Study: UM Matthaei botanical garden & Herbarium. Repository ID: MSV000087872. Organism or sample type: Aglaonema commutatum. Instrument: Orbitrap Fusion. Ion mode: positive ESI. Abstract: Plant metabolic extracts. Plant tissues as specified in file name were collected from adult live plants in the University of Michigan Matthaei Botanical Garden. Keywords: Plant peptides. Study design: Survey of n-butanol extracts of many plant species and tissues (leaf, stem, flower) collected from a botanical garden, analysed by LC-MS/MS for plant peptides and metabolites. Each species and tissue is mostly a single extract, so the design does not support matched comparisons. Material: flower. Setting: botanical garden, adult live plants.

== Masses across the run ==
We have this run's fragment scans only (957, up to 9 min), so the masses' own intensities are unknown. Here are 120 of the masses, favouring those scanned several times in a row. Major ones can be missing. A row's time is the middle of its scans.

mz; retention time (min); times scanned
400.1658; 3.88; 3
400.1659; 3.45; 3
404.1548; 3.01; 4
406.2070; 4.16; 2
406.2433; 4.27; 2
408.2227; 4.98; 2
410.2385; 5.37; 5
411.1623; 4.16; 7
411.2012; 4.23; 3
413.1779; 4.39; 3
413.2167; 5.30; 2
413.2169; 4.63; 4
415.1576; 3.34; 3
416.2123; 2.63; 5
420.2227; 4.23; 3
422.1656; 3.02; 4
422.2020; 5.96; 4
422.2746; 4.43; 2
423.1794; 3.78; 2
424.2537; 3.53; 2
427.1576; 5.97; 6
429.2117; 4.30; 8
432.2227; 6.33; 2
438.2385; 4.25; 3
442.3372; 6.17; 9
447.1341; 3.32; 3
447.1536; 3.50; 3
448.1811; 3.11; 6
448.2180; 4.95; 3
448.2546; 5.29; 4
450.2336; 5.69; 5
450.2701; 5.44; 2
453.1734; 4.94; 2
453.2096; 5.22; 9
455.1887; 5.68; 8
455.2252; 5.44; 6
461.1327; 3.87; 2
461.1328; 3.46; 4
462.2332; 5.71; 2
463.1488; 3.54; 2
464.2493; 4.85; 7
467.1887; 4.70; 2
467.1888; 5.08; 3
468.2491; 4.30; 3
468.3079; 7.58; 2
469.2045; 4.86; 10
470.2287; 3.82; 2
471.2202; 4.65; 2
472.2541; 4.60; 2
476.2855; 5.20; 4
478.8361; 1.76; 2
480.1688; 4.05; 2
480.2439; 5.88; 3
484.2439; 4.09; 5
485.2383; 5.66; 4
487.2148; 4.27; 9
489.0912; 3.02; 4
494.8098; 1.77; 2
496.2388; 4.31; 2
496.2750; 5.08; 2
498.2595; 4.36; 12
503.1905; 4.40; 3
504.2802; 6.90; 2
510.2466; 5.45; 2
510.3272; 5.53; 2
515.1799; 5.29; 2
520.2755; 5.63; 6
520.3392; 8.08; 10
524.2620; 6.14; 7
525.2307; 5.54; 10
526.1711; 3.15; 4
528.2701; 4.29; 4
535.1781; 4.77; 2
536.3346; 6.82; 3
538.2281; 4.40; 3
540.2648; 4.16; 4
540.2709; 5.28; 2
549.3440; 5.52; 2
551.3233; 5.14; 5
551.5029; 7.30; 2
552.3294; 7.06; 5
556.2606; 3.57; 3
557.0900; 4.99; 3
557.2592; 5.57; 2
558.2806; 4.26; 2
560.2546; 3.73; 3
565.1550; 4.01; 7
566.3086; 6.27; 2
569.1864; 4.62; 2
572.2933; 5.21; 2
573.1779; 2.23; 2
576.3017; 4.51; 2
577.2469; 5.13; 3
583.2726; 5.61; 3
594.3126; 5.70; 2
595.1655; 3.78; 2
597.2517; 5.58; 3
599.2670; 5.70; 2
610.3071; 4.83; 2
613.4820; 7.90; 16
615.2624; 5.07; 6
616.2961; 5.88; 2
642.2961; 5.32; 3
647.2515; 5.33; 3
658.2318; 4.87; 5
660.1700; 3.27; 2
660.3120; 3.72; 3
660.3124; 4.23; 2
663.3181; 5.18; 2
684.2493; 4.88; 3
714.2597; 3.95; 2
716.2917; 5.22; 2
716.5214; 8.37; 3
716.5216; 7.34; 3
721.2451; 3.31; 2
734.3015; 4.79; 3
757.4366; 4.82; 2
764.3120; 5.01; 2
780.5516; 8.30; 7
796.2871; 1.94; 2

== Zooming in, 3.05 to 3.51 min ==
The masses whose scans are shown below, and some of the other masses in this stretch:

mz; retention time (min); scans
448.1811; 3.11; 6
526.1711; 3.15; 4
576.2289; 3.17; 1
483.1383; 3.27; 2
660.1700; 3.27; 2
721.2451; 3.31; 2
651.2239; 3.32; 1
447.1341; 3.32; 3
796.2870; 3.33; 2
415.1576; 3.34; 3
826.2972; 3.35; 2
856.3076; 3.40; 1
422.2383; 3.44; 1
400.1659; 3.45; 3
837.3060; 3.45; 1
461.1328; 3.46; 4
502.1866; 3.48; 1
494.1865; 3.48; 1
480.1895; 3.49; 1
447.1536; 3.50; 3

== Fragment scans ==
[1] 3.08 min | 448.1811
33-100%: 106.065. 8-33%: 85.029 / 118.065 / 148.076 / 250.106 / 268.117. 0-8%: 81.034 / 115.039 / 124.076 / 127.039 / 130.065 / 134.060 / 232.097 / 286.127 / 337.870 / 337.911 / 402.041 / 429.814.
Likely formula C19H29NO11 ([M+H]+, ion C19H30NO11+). Estimated probability 0.98. Likely class: Benzene and substituted derivatives.
Peak assignments: 81.034 C5H5O+; 85.029 C4H5O2+; 106.065 C7H8N+; 118.065 C8H8N+; 124.076 C7H10NO+; 130.065 C9H8N+; 148.076 C9H10NO+; 232.097 C13H14NO3+; 268.117 C13H18NO5+

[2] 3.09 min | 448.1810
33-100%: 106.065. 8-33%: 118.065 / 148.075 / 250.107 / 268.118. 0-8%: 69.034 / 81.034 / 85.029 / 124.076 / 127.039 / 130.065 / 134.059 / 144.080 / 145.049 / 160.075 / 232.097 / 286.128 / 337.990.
Ion formula C19H30NO11+; adduct and structure open. Estimated probability 1.00. Likely class: Benzene and substituted derivatives.
Peak assignments: 85.029 C4H5O2+; 106.065 C7H8N+; 118.065 C8H8N+; 130.065 C9H8N+; 148.075 C9H10NO+; 232.097 C13H14NO3+; 250.107 C13H16NO4+; 268.118 C13H18NO5+; 286.128 C13H20NO6+

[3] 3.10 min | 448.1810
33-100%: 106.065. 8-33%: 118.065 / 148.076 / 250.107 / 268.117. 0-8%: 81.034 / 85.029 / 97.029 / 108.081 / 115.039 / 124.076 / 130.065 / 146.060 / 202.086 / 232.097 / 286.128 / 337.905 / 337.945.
Ion formula C19H30NO11+; adduct and structure open. Estimated probability 1.00. Likely class: Benzene and substituted derivatives.
Peak assignments: 85.029 C4H5O2+; 106.065 C7H8N+; 118.065 C8H8N+; 124.076 C7H10NO+; 130.065 C9H8N+; 148.076 C9H10NO+; 232.097 C13H14NO3+; 250.107 C13H16NO4+; 268.117 C13H18NO5+; 286.128 C13H20NO6+

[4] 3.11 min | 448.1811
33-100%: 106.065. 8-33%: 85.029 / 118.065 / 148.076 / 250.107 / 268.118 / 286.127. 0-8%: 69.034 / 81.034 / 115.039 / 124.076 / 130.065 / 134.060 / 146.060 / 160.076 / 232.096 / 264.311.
Ion formula C19H30NO11+; adduct and structure open. Estimated probability 1.00. Likely class: Benzene and substituted derivatives.
Peak assignments: 81.034 C5H5O+; 85.029 C4H5O2+; 106.065 C7H8N+; 118.065 C8H8N+; 124.076 C7H10NO+; 130.065 C9H8N+; 148.076 C9H10NO+; 250.107 C13H16NO4+; 268.118 C13H18NO5+

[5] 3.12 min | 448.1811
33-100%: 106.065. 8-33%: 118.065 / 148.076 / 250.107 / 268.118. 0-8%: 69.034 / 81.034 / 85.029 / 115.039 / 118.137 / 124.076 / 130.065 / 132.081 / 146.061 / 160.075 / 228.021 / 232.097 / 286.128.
Ion formula C19H30NO11+; adduct and structure open. Estimated probability 1.00. Likely class: Benzene and substituted derivatives.
Peak assignments: 85.029 C4H5O2+; 106.065 C7H8N+; 115.039 C5H7O3+; 118.065 C8H8N+; 124.076 C7H10NO+; 130.065 C9H8N+; 148.076 C9H10NO+; 160.075 C10H10NO+; 232.097 C13H14NO3+; 250.107 C13H16NO4+; 268.118 C13H18NO5+; 286.128 C13H20NO6+

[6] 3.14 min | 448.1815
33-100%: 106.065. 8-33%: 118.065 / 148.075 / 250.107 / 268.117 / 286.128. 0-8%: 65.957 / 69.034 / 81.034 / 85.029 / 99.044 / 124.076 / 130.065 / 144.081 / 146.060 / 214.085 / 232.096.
Ion formula C19H30NO11+; adduct and structure open. Estimated probability 1.00.
Peak assignments: 85.029 C4H5O2+; 106.065 C7H8N+; 118.065 C8H8N+; 124.076 C7H10NO+; 130.065 C9H8N+; 146.060 C9H8NO+; 148.075 C9H10NO+; 232.096 C13H14NO3+; 250.107 C13H16NO4+; 268.117 C13H18NO5+; 286.128 C13H20NO6+

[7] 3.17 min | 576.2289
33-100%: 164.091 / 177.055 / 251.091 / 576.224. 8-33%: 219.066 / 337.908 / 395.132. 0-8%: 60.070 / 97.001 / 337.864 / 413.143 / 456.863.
Ion formula probably C25H38NO14+. Estimated probability 0.74.
Peak assignments: 164.091 C6H14NO4+; 177.055 C10H9O3+; 219.066 C12H11O4+; 251.091 C13H15O5+; 395.132 C19H23O9+; 413.143 C19H25O10+; 576.224 C25H38NO14+ (precursor)

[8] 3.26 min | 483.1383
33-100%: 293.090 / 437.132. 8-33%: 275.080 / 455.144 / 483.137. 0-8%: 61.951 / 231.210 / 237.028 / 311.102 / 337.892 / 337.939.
Losses from the precursor: CO to 455.144, CH2O2 to 437.132. Ranked ion formulas (unconfirmed): C24H28BrN4O2+, score 0.16. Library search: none.

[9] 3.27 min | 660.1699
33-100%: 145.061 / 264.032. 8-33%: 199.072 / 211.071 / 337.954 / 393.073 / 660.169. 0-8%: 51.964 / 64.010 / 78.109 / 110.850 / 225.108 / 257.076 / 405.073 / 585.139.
Ion formula probably C26H34N3O15S+. Estimated probability 0.68.
Peak assignments: 145.061 C5H9N2O3+; 199.072 C8H11N2O4+; 211.071 C9H11N2O4+; 225.108 C7H17N2O6+; 257.076 C10H13N2O6+; 585.139 C24H29N2O13S+ (loss of C2H5NO2); 660.169 C26H34N3O15S+ (precursor)
Ranked candidates for C26H33N3O15S [M+H]+: NC(CCC(=O)NC(CSc1c(C=CC(=O)OC2CC(O)(C(=O)O)CC(O)C2O)ccc(O)c1O)C(=O)NCC(=O)O)C(=O)O (in silico) 6%; NC(CCC(=O)NC(CSc1cc(C=CC(=O)OC2CC(O)(C(=O)O)CC(O)C2O)cc(O)c1O)C(=O)NCC(=O)O)C(=O)O (in silico) 4%; other 90%

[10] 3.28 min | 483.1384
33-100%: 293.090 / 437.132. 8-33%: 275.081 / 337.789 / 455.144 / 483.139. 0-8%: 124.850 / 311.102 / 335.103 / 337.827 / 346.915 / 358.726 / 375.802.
Losses from the precursor: CO to 455.144, CH2O2 to 437.132. Ranked ion formulas (unconfirmed): C24H23N2O9+, score 0.56. Under C24H23N2O9+: peaks explained: 455.144 C23H23N2O8+, 437.132 C23H21N2O7+, 335.103 C19H15N2O4+, 311.102 C17H15N2O4+, 275.081 C17H11N2O2+. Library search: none.

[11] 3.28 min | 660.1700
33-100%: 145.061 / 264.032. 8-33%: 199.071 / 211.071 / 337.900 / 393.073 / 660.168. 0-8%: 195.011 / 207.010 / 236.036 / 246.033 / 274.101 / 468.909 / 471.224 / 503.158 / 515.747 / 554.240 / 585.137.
Ion formula probably C26H34N3O15S+. Estimated probability 0.68.
Peak assignments: 145.061 C5H9N2O3+; 195.011 C9H7O3S+; 199.071 C8H11N2O4+; 211.071 C9H11N2O4+; 274.101 C14H16N3OS+; 393.073 C14H19NO10S+•; 503.158 C22H31O11S+; 585.137 C24H29N2O13S+ (loss of C2H5NO2); 660.168 C26H34N3O15S+ (precursor)
Ranked candidates for C26H33N3O15S [M+H]+: NC(CCC(=O)NC(CSc1c(C=CC(=O)OC2CC(O)(C(=O)O)CC(O)C2O)ccc(O)c1O)C(=O)NCC(=O)O)C(=O)O (in silico) 6%; NC(CCC(=O)NC(CSc1cc(C=CC(=O)OC2CC(O)(C(=O)O)CC(O)C2O)cc(O)c1O)C(=O)NCC(=O)O)C(=O)O (in silico) 4%; other 90%

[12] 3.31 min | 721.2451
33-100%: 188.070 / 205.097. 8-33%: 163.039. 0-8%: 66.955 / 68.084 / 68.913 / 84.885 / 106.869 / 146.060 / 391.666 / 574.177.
Ranked ion formulas (unconfirmed): C33H41N2O16+, score 0.48. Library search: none.

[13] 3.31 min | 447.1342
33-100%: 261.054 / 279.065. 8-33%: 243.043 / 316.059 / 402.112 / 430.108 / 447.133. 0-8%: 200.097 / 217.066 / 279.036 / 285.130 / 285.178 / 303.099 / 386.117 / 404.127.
Losses from the precursor: NH3 to 430.108, CH3NO to 402.112. Ranked ion formulas (unconfirmed): C20H23N4O6S+, score 0.36. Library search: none.

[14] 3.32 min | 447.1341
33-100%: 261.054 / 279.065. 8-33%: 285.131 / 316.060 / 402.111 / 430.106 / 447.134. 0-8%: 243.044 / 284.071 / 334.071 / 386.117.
Ranked ion formulas (unconfirmed): C20H23N4O6S+, score 0.32. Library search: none.

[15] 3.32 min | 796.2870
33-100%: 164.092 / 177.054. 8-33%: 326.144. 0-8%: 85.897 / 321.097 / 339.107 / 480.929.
Ion formula probably C33H50NO21+. Estimated probability 0.84.
Peak assignments: 164.092 C6H14NO4+; 177.054 C10H9O3+; 321.097 C16H17O7+; 326.144 C12H24NO9+; 339.107 C16H19O8+

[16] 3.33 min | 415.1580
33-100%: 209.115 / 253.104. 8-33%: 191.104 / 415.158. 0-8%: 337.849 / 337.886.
Losses from the precursor: C6H10O5 to 253.104. Ranked ion formulas (unconfirmed): C17H28NaO10+, score 0.13. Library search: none.

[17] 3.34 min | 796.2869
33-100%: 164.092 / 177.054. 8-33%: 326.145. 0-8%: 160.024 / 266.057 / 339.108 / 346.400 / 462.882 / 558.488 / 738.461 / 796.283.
Ion formula probably C33H50NO21+. Estimated probability 0.84.
Peak assignments: 164.092 C6H14NO4+; 177.054 C10H9O3+; 326.145 C12H24NO9+; 339.108 C16H19O8+; 796.283 C33H50NO21+ (precursor)

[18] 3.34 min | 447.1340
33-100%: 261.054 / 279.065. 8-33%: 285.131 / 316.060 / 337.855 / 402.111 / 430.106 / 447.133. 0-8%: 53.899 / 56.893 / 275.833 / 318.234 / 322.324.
Ranked ion formulas (unconfirmed): C28H19N2O4+, score 0.78; C20H23N4O6S+, score 0.22. Under C28H19N2O4+: assigned ions: 430.106 C28H16NO4+, 402.111 C27H16NO3+, 316.060 C19H10NO4+, 279.065 C17H11O4+, 261.054 C17H9O3+. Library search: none.

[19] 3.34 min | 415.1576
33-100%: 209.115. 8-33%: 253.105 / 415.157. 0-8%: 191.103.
Ion formula probably C17H28NaO10+. This ion alone may not settle the call. Estimated probability 0.68.
Peak assignments: 209.115 C10H18NaO3+; 253.105 C11H18NaO5+; 415.157 C17H28NaO10+ (precursor)

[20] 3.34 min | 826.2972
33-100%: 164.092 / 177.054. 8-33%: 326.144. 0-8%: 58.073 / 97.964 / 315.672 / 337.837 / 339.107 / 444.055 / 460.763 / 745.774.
Ion formula probably C34H52NO22+. This ion alone may not settle the call. Estimated probability 0.60.
Peak assignments: 164.092 C6H14NO4+; 177.054 C10H9O3+; 326.144 C12H24NO9+

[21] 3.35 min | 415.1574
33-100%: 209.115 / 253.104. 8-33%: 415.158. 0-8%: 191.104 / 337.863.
Ion formula probably C17H28NaO10+. This ion alone may not settle the call. Estimated probability 0.68.
Peak assignments: 191.104 C10H16NaO2+; 209.115 C10H18NaO3+; 253.104 C11H18NaO5+; 415.158 C17H28NaO10+ (precursor)

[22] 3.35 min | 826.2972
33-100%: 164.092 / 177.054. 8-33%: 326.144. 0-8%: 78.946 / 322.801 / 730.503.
Likely formula C17H24O11 ([2M+NH4]+, ion C34H52NO22+). This ion alone may not settle the call. Estimated probability 0.73.
Peak assignments: 164.092 C6H14NO4+; 177.054 C10H9O3+; 326.144 C12H24NO9+

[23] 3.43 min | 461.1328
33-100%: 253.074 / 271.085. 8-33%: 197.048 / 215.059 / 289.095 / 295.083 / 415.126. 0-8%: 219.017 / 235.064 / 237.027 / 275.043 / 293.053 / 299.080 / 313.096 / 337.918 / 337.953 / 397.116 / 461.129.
Reads as metal adduct ion. Estimated probability 0.67.

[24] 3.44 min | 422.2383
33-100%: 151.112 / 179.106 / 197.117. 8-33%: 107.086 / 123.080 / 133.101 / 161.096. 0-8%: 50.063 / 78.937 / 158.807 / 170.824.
Ion formula probably C19H36NO9+. Estimated probability 0.67.
Peak assignments: 107.086 C8H11+; 123.080 C8H11O+; 133.101 C10H13+; 151.112 C10H15O+; 161.096 C11H13O+; 179.106 C11H15O2+; 197.117 C11H17O3+

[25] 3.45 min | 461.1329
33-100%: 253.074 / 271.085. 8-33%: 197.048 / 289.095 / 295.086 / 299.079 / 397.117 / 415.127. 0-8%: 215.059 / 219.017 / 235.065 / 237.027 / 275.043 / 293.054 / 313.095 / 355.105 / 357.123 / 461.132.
Reads as metal adduct ion. Estimated probability 0.67.

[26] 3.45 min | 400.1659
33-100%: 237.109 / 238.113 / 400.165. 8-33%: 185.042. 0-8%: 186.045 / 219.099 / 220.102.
Losses from the precursor: C6H10O5 to 238.113. Ranked ion formulas (unconfirmed): C19H27N3NaO3S+, score 0.09. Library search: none.

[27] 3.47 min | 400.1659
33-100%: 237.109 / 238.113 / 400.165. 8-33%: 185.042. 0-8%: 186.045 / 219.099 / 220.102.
Losses from the precursor: C6H10O5 to 238.113. Ranked ion formulas (unconfirmed): C19H27N3NaO3S+, score 0.09. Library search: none.

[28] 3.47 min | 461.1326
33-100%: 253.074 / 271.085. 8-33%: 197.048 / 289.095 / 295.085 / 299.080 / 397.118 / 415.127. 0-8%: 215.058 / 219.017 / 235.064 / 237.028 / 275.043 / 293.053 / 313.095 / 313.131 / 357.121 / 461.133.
Reads as metal adduct ion. Estimated probability 0.67.

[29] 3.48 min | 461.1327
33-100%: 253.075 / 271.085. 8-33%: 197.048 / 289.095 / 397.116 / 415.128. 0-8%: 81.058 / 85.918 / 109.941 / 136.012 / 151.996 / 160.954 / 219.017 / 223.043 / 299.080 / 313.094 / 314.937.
Reads as metal adduct ion. Estimated probability 0.67.

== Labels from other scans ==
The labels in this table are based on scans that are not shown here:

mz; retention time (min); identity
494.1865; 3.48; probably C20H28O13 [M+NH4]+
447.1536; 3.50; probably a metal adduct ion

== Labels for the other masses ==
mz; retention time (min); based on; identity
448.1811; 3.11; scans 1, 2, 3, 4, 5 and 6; probably C19H29NO11 [M+H]+
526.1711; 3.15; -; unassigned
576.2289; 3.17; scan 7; tentatively C25H38NO14+
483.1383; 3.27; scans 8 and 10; unassigned
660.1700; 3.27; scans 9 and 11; tentatively C26H34N3O15S+
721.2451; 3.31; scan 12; unassigned
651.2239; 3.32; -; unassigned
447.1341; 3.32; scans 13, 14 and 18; unassigned
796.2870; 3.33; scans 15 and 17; tentatively C33H50NO21+
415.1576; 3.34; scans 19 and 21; tentatively C17H28NaO10+
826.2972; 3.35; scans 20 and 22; probably C17H24O11 [2M+NH4]+
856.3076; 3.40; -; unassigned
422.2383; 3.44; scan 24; tentatively C19H36NO9+
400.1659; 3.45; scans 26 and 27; unassigned
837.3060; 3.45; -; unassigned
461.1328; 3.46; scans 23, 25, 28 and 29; probably a metal adduct ion
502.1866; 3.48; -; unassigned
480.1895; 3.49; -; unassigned